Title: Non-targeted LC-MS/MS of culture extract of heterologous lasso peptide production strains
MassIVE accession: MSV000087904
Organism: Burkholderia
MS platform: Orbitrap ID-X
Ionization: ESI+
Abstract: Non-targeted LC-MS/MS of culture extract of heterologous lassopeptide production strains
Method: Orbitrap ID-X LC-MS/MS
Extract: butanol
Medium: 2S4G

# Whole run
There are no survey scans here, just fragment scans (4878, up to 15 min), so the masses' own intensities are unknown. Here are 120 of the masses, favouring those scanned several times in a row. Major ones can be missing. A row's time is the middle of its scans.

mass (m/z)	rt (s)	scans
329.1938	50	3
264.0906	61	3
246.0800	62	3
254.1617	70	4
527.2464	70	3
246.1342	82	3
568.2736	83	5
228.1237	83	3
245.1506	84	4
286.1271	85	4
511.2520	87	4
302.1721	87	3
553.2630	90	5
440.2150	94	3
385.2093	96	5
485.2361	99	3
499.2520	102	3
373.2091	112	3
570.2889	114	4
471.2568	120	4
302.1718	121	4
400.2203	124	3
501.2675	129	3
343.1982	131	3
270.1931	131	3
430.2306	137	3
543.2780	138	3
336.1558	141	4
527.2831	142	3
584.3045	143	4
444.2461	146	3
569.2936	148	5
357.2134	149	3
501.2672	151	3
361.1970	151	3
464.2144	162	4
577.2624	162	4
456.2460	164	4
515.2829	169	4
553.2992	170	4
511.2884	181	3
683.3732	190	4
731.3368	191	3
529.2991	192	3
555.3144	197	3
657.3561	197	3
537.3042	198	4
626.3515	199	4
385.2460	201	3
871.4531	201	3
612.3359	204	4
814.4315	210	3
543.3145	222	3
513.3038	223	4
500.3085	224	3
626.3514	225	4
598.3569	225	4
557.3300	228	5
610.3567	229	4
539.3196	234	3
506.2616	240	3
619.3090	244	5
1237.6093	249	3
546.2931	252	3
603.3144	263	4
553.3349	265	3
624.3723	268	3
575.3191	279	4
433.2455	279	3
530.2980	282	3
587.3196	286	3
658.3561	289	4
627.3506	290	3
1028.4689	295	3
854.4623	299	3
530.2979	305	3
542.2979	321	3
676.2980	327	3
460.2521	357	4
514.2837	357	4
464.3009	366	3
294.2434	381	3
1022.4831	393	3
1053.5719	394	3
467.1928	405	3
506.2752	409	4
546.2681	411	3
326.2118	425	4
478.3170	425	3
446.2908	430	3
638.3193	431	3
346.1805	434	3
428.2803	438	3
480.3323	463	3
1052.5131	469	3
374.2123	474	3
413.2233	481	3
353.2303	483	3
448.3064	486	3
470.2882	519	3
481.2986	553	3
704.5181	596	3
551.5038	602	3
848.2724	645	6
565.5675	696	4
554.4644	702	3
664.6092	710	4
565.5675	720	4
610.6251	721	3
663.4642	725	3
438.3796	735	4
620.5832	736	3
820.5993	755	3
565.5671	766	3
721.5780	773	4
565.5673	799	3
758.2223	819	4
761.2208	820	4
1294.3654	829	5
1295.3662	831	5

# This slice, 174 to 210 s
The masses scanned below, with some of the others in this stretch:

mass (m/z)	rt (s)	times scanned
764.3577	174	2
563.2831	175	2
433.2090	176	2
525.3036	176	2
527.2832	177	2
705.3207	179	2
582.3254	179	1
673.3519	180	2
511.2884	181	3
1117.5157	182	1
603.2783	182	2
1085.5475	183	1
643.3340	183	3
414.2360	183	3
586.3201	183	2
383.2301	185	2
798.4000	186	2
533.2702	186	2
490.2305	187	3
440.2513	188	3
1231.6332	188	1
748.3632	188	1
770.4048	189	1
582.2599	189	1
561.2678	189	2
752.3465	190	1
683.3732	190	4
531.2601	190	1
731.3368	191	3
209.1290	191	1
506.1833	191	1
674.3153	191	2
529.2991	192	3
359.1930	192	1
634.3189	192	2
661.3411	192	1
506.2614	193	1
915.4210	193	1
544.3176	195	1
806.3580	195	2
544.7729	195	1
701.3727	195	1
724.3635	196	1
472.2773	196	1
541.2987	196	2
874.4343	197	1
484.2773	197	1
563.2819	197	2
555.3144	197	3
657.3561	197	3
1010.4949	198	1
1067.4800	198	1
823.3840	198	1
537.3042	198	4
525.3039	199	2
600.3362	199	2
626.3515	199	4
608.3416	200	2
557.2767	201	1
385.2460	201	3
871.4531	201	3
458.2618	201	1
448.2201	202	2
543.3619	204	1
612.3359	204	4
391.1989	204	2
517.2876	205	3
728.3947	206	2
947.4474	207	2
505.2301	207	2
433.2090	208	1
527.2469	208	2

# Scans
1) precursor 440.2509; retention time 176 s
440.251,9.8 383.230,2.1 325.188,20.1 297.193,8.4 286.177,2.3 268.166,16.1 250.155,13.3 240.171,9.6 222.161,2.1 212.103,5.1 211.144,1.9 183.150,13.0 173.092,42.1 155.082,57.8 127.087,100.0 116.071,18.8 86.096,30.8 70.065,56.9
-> Tentatively CC(C)CC(NC(=O)C1CCCN1C(=O)CN)C(=O)NCC(=O)N1CCCC1C(=O)O or a related isomer (C20H33N5O6, [M+H]+). (p = 0.52). Likely class: Polypeptides.
Peak formulas, by exact mass:
- 440.251 = C20H34N5O6+ (precursor)
- 325.188 = C15H25N4O4+ (loss of C5H9NO2)
- 297.193 = C14H25N4O3+ (loss of C6H9NO3)
- 268.166 = C13H22N3O3+ (loss of C7H12N2O3)
- 250.155 = C13H20N3O2+ (loss of C7H14N2O4)
- 240.171 = C12H22N3O2+
- 212.103 = C9H14N3O3+
- 183.150 = C10H19N2O+
- 173.092 = C7H13N2O3+
- 155.082 = C7H11N2O2+
- 127.087 = C6H11N2O+
- 116.071 = C5H10NO2+
- 86.096 = C5H12N+
- 70.065 = C4H8N+
Candidates for C20H33N5O6 [M+H]+, with the chance of each:
- CC(C)CC(NC(=O)C1CCCN1C(=O)CN)C(=O)NCC(=O)N1CCCC1C(=O)O, p=0.34
- CCC(C)C(NC(=O)C1CCCN1C(=O)CN)C(=O)NCC(=O)N1CCCC1C(=O)O, p=0.14
- something else, p=0.52

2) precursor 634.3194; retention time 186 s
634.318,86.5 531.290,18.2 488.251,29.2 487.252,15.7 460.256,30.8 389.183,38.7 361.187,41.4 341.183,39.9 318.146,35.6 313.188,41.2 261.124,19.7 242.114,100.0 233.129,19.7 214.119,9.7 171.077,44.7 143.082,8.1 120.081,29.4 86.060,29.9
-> Ion C29H44N7O9+, likely [M+H]+ of C29H43N7O9; structure open. (p = 0.98). Likely class: Carboxylic acids and derivatives.
Peak formulas, by exact mass:
- 634.318 = C29H44N7O9+ (precursor)
- 531.290 = C23H41N5O9+•
- 488.251 = C24H34N5O6+ (loss of C5H10N2O3)
- 487.252 = C20H35N6O8+ (loss of C9H9NO)
- 389.183 = C19H25N4O5+
- 341.183 = C15H25N4O5+
- 313.188 = C14H25N4O4+
- 261.124 = C14H17N2O3+
- 233.129 = C13H17N2O2+
- 214.119 = C9H16N3O3+
- 171.077 = C7H11N2O3+
- 143.082 = C6H11N2O2+
- 120.081 = C8H10N+
- 86.060 = C4H8NO+
Candidates for C29H43N7O9 [M+H]+, with the chance of each:
- CC(NC(=O)CNC(=O)C(NC(=O)C(C)NC(=O)CNC(=O)C1CC(O)CN1C(=O)C(N)Cc1ccccc1)C(C)C)C(=O)O (in silico), p=0.13
- something else, p=0.87

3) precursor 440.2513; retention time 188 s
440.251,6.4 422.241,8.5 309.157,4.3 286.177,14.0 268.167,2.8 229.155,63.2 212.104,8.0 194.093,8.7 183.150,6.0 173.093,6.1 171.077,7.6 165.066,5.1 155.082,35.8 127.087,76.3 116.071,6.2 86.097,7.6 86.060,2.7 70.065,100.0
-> Ion C20H34N5O6+, likely [M+H]+ of C20H33N5O6; structure open. (p = 1.00). Likely class: Polypeptides.
Peak formulas, by exact mass:
- 440.251 = C20H34N5O6+ (precursor)
- 422.241 = C20H32N5O5+ (loss of H2O)
- 309.157 = C14H21N4O4+ (loss of C6H13NO2)
- 286.177 = C13H24N3O4+ (loss of C7H10N2O2)
- 229.155 = C11H21N2O3+
- 212.104 = C9H14N3O3+
- 194.093 = C9H12N3O2+
- 183.150 = C10H19N2O+
- 173.093 = C7H13N2O3+
- 171.077 = C7H11N2O3+
- 165.066 = C8H9N2O2+
- 155.082 = C7H11N2O2+
- 127.087 = C6H11N2O+
- 116.071 = C5H10NO2+
- 86.097 = C5H12N+
- 70.065 = C4H8N+

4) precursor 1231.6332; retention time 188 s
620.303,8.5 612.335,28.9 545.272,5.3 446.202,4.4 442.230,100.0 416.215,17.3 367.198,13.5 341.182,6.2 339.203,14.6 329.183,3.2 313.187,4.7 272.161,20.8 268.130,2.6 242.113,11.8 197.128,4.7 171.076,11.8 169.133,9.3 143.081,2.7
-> By mass alone: 171.076 C7H11N2O3+, 169.133 C9H17N2O+.

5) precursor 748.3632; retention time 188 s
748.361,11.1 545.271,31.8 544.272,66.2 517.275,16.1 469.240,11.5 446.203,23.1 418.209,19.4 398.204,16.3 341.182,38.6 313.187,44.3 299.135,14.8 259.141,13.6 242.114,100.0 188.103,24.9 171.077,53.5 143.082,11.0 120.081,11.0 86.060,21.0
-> By mass alone: 171.077 C7H11N2O3+, 143.082 C6H11N2O2+, 120.081 C8H10N+, 86.060 C4H8NO+.

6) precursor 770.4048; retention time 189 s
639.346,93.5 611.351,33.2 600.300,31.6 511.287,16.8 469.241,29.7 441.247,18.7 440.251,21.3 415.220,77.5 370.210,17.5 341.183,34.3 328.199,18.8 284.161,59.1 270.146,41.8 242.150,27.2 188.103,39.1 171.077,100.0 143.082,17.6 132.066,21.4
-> By mass alone: 171.077 C7H11N2O3+, 143.082 C6H11N2O2+, 132.066 C5H10NO3+.

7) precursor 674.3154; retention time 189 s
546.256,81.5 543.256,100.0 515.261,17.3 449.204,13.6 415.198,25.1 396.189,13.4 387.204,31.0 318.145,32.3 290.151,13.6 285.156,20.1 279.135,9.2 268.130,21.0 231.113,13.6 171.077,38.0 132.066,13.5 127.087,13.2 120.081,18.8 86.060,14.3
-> Ion C31H44N7O10+, likely [M+H]+ of C31H43N7O10; structure open. (p = 0.96). Likely class: Polypeptides.
Peak formulas, by exact mass:
- 546.256 = C26H36N5O8+ (loss of C5H8N2O2)
- 543.256 = C26H35N6O7+ (loss of C5H9NO3)
- 449.204 = C21H29N4O7+
- 415.198 = C21H27N4O5+
- 396.189 = C17H26N5O6+
- 387.204 = C20H27N4O4+
- 290.151 = C15H20N3O3+
- 285.156 = C12H21N4O4+
- 231.113 = C13H15N2O2+
- 171.077 = C7H11N2O3+
- 132.066 = C5H10NO3+
- 127.087 = C6H11N2O+
- 120.081 = C8H10N+
- 86.060 = C4H8NO+

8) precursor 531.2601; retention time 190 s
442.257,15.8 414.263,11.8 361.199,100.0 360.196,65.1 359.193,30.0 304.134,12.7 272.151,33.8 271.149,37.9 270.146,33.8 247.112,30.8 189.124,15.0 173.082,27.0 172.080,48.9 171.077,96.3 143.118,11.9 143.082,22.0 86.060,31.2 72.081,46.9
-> By mass alone: 171.077 C7H11N2O3+, 143.118 C7H15N2O+, 143.082 C6H11N2O2+, 86.060 C4H8NO+, 72.081 C4H10N+.

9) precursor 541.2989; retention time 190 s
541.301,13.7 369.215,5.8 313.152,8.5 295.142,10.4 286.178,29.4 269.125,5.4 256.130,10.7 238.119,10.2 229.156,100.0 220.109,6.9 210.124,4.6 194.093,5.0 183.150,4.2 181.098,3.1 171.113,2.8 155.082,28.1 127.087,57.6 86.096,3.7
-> Ion C24H41N6O8+, likely [M+H]+ of C24H40N6O8; structure open. (p = 0.99). Likely class: Polypeptides.
Peak formulas, by exact mass:
- 541.301 = C24H41N6O8+ (precursor)
- 295.142 = C15H21NO5+•
- 269.125 = C11H17N4O4+
- 256.130 = C11H18N3O4+
- 238.119 = C11H16N3O3+
- 229.156 = C11H21N2O3+
- 220.109 = C11H14N3O2+
- 210.124 = C10H16N3O2+
- 194.093 = C9H12N3O2+
- 183.150 = C10H19N2O+
- 155.082 = C7H11N2O2+
- 127.087 = C6H11N2O+

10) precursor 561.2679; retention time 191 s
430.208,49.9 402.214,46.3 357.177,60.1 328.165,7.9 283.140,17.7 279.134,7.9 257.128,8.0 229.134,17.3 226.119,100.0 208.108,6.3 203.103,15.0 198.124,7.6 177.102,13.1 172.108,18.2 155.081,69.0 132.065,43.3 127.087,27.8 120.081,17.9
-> Ion C26H37N6O8+, likely [M+H]+ of C26H36N6O8; structure open. (p = 0.98). Likely class: Polypeptides.
Peak formulas, by exact mass:
- 430.208 = C21H28N5O5+ (loss of C5H9NO3)
- 357.177 = C15H25N4O6+
- 328.165 = C18H22N3O3+
- 283.140 = C12H19N4O4+
- 279.134 = C14H19N2O4+
- 257.128 = C15H17N2O2+
- 229.134 = C14H17N2O+
- 226.119 = C10H16N3O3+
- 208.108 = C10H14N3O2+
- 203.103 = C8H15N2O4+
- 198.124 = C9H16N3O2+
- 177.102 = C10H13N2O+
- 172.108 = C7H14N3O2+
- 155.081 = C7H11N2O2+
- 132.065 = C5H10NO3+
- 127.087 = C6H11N2O+
- 120.081 = C8H10N+

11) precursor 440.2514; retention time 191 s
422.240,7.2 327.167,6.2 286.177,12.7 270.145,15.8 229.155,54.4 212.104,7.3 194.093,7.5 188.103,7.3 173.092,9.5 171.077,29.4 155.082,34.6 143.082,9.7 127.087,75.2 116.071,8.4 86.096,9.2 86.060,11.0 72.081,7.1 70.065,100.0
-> Ion C20H34N5O6+, likely [M+H]+ of C20H33N5O6; structure open. (p = 0.99). Likely class: Polypeptides.
Peak formulas, by exact mass:
- 422.240 = C20H32N5O5+ (loss of H2O)
- 327.167 = C14H23N4O5+ (loss of C6H11NO)
- 286.177 = C13H24N3O4+ (loss of C7H10N2O2)
- 270.145 = C12H20N3O4+ (loss of C8H14N2O2)
- 229.155 = C11H21N2O3+
- 212.104 = C9H14N3O3+
- 194.093 = C9H12N3O2+
- 188.103 = C7H14N3O3+
- 173.092 = C7H13N2O3+
- 171.077 = C7H11N2O3+
- 155.082 = C7H11N2O2+
- 143.082 = C6H11N2O2+
- 127.087 = C6H11N2O+
- 116.071 = C5H10NO2+
- 86.096 = C5H12N+
- 86.060 = C4H8NO+
- 72.081 = C4H10N+
- 70.065 = C4H8N+

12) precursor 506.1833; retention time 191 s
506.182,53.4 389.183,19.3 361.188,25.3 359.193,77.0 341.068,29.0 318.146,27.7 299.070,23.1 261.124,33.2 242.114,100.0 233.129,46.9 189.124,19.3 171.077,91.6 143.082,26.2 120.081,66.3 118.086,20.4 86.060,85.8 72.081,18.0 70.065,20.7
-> By mass alone: 171.077 C7H11N2O3+, 143.082 C6H11N2O2+, 120.081 C8H10N+, 118.086 C5H12NO2+, 86.060 C4H8NO+, 72.081 C4H10N+, 70.065 C4H8N+.

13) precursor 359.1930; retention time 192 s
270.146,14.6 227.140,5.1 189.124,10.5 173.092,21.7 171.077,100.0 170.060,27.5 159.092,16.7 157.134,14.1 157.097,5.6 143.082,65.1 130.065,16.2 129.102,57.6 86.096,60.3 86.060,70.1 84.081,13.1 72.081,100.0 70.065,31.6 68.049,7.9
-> Ion C15H27N4O6+, likely [M+H]+ of C15H26N4O6; structure open. (p = 0.97).
Peak formulas, by exact mass:
- 270.146 = C12H20N3O4+ (loss of C3H7NO2)
- 227.140 = C11H19N2O3+ (loss of C4H8N2O3)
- 189.124 = C8H17N2O3+ (loss of C7H10N2O3)
- 173.092 = C7H13N2O3+ (loss of C8H14N2O3)
- 171.077 = C7H11N2O3+ (loss of C8H16N2O3)
- 170.060 = C11H8NO+
- 159.092 = C10H11N2+
- 157.134 = C8H17N2O+
- 157.097 = C7H13N2O2+
- 143.082 = C6H11N2O2+
- 130.065 = C9H8N+
- 129.102 = C6H13N2O+
- 86.096 = C5H12N+
- 86.060 = C4H8NO+
- 84.081 = C5H10N+
- 72.081 = C4H10N+
- 70.065 = C4H8N+
- 68.049 = C4H6N+

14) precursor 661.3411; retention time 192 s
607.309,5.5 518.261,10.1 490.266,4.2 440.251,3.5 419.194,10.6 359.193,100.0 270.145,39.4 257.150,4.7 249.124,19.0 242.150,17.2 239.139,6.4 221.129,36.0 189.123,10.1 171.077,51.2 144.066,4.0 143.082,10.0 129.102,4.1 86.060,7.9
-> By mass alone: 171.077 C7H11N2O3+, 143.082 C6H11N2O2+, 86.060 C4H8NO+. Candidate ion formulas, none certain: C28H49N6O12+, score 0.20.

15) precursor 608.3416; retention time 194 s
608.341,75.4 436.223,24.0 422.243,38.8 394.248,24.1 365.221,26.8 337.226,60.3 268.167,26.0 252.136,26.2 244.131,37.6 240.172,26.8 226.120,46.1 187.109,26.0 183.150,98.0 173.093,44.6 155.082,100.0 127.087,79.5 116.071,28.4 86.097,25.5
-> Ion C28H46N7O8+, likely [M+H]+ of C28H45N7O8; structure open. (p = 0.92). Likely class: Polypeptides.
Peak formulas, by exact mass:
- 608.341 = C28H46N7O8+ (precursor)
- 436.223 = C25H30N3O4+
- 422.243 = C25H32N3O3+
- 252.136 = C14H20O4+•
- 244.131 = C11H14N7+
- 226.120 = C12H18O4+•
- 187.109 = C8H15N2O3+
- 183.150 = C10H19N2O+
- 173.093 = C7H13N2O3+
- 155.082 = C7H11N2O2+
- 127.087 = C6H11N2O+
- 116.071 = C5H10NO2+
- 86.097 = C5H12N+

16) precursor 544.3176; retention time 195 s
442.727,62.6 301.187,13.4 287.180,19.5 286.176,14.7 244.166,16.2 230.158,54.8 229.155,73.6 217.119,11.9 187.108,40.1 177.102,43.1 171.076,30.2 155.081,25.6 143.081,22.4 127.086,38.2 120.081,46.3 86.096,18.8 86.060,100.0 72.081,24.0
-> By mass alone: 171.076 C7H11N2O3+, 155.081 C7H11N2O2+, 143.081 C6H11N2O2+, 127.086 C6H11N2O+, 120.081 C8H10N+, 86.096 C5H12N+, 86.060 C4H8NO+, 72.081 C4H10N+.

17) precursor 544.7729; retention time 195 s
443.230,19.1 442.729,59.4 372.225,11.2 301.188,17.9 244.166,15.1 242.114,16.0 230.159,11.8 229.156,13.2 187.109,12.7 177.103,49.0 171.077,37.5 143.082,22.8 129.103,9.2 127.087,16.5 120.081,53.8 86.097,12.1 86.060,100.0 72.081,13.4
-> By mass alone: 171.077 C7H11N2O3+, 143.082 C6H11N2O2+, 129.103 C6H13N2O+, 127.087 C6H11N2O+, 120.081 C8H10N+, 86.097 C5H12N+, 86.060 C4H8NO+, 72.081 C4H10N+.

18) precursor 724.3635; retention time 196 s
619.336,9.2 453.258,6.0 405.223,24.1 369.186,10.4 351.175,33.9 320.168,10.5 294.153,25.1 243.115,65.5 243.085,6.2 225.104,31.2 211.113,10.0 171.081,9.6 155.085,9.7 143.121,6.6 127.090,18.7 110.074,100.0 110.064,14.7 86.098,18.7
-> By mass alone: 155.085 C12H11+.

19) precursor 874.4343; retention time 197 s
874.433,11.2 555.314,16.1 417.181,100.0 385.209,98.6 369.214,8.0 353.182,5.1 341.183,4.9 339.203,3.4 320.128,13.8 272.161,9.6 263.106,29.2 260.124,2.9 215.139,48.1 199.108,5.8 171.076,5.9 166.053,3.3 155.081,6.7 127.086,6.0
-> By mass alone: 171.076 C7H11N2O3+, 155.081 C7H11N2O2+, 127.086 C6H11N2O+.

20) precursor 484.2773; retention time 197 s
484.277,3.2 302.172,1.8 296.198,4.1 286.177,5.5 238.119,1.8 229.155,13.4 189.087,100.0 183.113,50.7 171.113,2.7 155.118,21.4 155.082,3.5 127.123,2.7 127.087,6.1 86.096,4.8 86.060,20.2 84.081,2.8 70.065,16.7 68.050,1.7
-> Ion C22H38N5O7+, likely [M+H]+ of C22H37N5O7; structure open. (p = 0.96).
Peak formulas, by exact mass:
- 484.277 = C22H38N5O7+ (precursor)
- 296.198 = C15H26N3O3+ (loss of C7H12N2O4)
- 286.177 = C13H24N3O4+ (loss of C9H14N2O3)
- 229.155 = C11H21N2O3+
- 189.087 = C7H13N2O4+
- 183.113 = C9H15N2O2+
- 155.118 = C8H15N2O+
- 127.087 = C6H11N2O+
- 86.096 = C5H12N+
- 86.060 = C4H8NO+
- 70.065 = C4H8N+

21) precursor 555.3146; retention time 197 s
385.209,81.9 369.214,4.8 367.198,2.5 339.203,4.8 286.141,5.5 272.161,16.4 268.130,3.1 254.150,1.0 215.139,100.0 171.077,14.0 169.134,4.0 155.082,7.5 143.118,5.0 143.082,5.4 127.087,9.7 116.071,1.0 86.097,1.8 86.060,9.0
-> Ion C25H43N6O8+, likely [M+H]+ of C25H42N6O8; structure open. (p = 0.98).
Peak formulas, by exact mass:
- 385.209 = C17H29N4O6+ (loss of C8H14N2O2)
- 369.214 = C17H29N4O5+ (loss of C8H14N2O3)
- 339.203 = C16H27N4O4+
- 286.141 = C12H20N3O5+
- 272.161 = C12H22N3O4+
- 215.139 = C10H19N2O3+
- 171.077 = C7H11N2O3+
- 155.082 = C7H11N2O2+
- 143.118 = C7H15N2O+
- 143.082 = C6H11N2O2+
- 127.087 = C6H11N2O+
- 86.060 = C4H8NO+

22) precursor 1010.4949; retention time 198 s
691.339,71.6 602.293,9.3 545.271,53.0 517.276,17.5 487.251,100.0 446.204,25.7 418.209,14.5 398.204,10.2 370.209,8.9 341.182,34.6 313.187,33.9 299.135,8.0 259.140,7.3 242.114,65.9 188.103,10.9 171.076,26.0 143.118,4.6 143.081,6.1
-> By mass alone: 171.076 C7H11N2O3+, 143.081 C6H11N2O2+.

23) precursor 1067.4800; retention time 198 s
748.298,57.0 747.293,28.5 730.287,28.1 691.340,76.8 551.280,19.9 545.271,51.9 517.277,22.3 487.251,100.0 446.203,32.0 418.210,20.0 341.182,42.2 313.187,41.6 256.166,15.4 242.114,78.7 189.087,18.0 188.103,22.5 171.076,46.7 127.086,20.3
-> By mass alone: 171.076 C7H11N2O3+, 127.086 C6H11N2O+.

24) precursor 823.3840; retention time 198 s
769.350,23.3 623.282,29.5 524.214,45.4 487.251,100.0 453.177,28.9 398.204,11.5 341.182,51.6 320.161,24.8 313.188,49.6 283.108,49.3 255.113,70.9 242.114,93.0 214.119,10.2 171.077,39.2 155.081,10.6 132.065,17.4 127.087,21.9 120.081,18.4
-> Precursor loses 3 H2O to 769.350. By mass alone: 171.077 C7H11N2O3+, 155.081 C7H11N2O2+, 132.065 C5H10NO3+, 127.087 C6H11N2O+, 120.081 C8H10N+.

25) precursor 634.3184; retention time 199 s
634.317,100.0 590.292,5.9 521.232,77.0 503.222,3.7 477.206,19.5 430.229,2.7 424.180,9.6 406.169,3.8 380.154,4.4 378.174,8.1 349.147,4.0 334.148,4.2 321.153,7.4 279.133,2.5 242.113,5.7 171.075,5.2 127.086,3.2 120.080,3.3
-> Tentative composition C27H45N7NaO9+. (p = 0.56).
Peak formulas, by exact mass:
- 634.317 = C27H45N7NaO9+ (precursor)
- 521.232 = C21H34N6NaO8+ (loss of C6H11NO)
- 503.222 = C21H32N6NaO7+ (loss of C6H13NO2)
- 477.206 = C19H30N6NaO7+ (loss of C8H15NO2)
- 120.080 = C8H10N+

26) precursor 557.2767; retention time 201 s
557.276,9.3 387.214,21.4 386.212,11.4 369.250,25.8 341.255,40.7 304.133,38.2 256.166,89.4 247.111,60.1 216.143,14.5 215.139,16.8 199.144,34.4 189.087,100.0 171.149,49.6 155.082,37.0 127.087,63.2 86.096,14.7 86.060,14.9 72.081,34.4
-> By mass alone: 171.149 C9H19N2O+, 155.082 C7H11N2O2+, 127.087 C6H11N2O+, 86.096 C5H12N+, 86.060 C4H8NO+, 72.081 C4H10N+. Candidate ion formulas, none certain: C32H37N4O5+, score 0.10.

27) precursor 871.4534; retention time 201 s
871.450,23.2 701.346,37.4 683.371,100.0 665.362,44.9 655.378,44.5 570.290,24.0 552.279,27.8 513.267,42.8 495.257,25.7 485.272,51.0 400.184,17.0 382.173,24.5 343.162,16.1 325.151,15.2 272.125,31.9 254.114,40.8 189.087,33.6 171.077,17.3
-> By mass alone: 171.077 C7H11N2O3+.

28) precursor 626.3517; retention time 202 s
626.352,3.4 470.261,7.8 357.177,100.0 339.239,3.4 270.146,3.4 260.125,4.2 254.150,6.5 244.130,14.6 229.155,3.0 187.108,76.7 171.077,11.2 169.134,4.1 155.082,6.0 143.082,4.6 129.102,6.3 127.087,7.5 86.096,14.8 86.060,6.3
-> Ion C28H48N7O9+, likely [M+H]+ of C28H47N7O9; structure open. This scan alone may not settle the call. (p = 0.88).
Peak formulas, by exact mass:
- 626.352 = C28H48N7O9+ (precursor)
- 470.261 = C21H36N5O7+ (loss of C7H12N2O2)
- 357.177 = C15H25N4O6+
- 254.150 = C12H20N3O3+
- 187.108 = C8H15N2O3+
- 171.077 = C7H11N2O3+
- 169.134 = C9H17N2O+
- 155.082 = C7H11N2O2+
- 143.082 = C6H11N2O2+
- 129.102 = C6H13N2O+
- 127.087 = C6H11N2O+
- 86.096 = C5H12N+
- 86.060 = C4H8NO+

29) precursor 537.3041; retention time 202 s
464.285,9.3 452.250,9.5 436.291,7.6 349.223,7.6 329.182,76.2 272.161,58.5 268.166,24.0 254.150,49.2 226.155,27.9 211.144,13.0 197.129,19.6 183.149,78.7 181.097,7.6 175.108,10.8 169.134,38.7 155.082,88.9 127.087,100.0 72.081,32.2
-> Ion C25H41N6O7+, likely [M+H]+ of C25H40N6O7; structure open. (p = 0.85). Likely class: Polypeptides.
Peak formulas, by exact mass:
- 464.285 = C23H38N5O5+ (loss of C2H3NO2)
- 452.250 = C21H34N5O6+ (loss of C4H7NO)
- 436.291 = C22H38N5O4+ (loss of C3H3NO3)
- 329.182 = C14H25N4O5+
- 272.161 = C12H22N3O4+
- 268.166 = C13H22N3O3+
- 254.150 = C12H20N3O3+
- 226.155 = C11H20N3O2+
- 211.144 = C11H19N2O2+
- 197.129 = C10H17N2O2+
- 183.149 = C10H19N2O+
- 181.097 = C9H13N2O2+
- 175.108 = C7H15N2O3+
- 169.134 = C9H17N2O+
- 155.082 = C7H11N2O2+
- 127.087 = C6H11N2O+
- 72.081 = C4H10N+

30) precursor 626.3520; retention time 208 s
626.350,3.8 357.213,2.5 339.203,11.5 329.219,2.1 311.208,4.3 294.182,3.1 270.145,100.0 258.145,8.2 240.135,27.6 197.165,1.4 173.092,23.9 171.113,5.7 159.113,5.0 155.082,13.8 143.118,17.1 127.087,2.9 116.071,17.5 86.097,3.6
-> Ion C28H48N7O9+, likely [M+H]+ of C28H47N7O9; structure open. (p = 0.76). Likely class: Polypeptides.
Peak formulas, by exact mass:
- 626.350 = C28H48N7O9+ (precursor)
- 339.203 = C16H27N4O4+
- 311.208 = C15H27N4O3+
- 240.135 = C11H18N3O3+
- 173.092 = C7H13N2O3+
- 171.113 = C8H15N2O2+
- 159.113 = C7H15N2O2+
- 155.082 = C7H11N2O2+
- 143.118 = C7H15N2O+
- 116.071 = C5H10NO2+

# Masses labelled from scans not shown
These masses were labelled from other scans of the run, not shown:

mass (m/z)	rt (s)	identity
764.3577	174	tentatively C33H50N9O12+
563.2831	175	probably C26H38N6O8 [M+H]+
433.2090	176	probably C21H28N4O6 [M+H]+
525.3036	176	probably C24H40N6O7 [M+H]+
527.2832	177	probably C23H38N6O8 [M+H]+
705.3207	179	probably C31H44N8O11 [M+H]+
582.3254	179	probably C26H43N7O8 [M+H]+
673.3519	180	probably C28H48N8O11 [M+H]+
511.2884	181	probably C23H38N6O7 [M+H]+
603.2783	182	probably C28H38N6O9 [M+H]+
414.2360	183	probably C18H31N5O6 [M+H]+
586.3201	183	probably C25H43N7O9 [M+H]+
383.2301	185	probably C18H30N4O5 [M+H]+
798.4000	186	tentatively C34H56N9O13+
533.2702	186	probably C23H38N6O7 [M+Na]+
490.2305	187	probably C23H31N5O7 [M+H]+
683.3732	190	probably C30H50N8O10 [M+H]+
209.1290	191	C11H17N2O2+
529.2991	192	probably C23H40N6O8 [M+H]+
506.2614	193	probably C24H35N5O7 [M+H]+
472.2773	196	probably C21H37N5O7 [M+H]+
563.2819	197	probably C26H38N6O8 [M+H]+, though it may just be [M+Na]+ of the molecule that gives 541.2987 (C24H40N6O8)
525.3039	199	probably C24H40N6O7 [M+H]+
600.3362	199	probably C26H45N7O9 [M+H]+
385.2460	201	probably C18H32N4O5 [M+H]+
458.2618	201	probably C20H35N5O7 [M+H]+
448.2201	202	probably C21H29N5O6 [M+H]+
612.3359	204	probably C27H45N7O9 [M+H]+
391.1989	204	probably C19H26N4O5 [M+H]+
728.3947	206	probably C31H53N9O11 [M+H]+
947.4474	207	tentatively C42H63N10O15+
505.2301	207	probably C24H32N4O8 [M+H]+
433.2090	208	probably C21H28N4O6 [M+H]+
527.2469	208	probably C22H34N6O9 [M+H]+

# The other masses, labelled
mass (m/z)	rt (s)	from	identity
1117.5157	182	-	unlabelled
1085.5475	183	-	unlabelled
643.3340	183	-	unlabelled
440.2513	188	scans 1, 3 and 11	tentatively CC(C)CC(NC(=O)C1CCCN1C(=O)CN)C(=O)NCC(=O)N1CCCC1C(=O)O or an isomer, C20H33N5O6 [M+H]+
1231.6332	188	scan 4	unlabelled
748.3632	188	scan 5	unlabelled
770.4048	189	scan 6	unlabelled
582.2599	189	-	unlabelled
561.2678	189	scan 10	probably C26H36N6O8 [M+H]+
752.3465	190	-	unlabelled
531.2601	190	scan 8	unlabelled
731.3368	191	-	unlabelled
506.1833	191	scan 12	unlabelled
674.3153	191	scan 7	probably C31H43N7O10 [M+H]+
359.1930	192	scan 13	probably C15H26N4O6 [M+H]+
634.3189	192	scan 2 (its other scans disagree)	probably C29H43N7O9 [M+H]+
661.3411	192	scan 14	unlabelled
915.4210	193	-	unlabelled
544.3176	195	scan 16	unlabelled
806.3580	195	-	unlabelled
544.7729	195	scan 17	unlabelled
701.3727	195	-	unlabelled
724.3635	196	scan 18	unlabelled
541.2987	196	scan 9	probably C24H40N6O8 [M+H]+
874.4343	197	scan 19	unlabelled
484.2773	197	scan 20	probably C22H37N5O7 [M+H]+
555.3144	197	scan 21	probably C25H42N6O8 [M+H]+
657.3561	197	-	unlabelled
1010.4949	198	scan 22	unlabelled
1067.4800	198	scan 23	unlabelled
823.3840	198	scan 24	unlabelled
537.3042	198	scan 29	probably C25H40N6O7 [M+H]+
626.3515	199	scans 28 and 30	probably C28H47N7O9 [M+H]+
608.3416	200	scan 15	probably C28H45N7O8 [M+H]+
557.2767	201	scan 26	unlabelled
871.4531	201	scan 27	unlabelled
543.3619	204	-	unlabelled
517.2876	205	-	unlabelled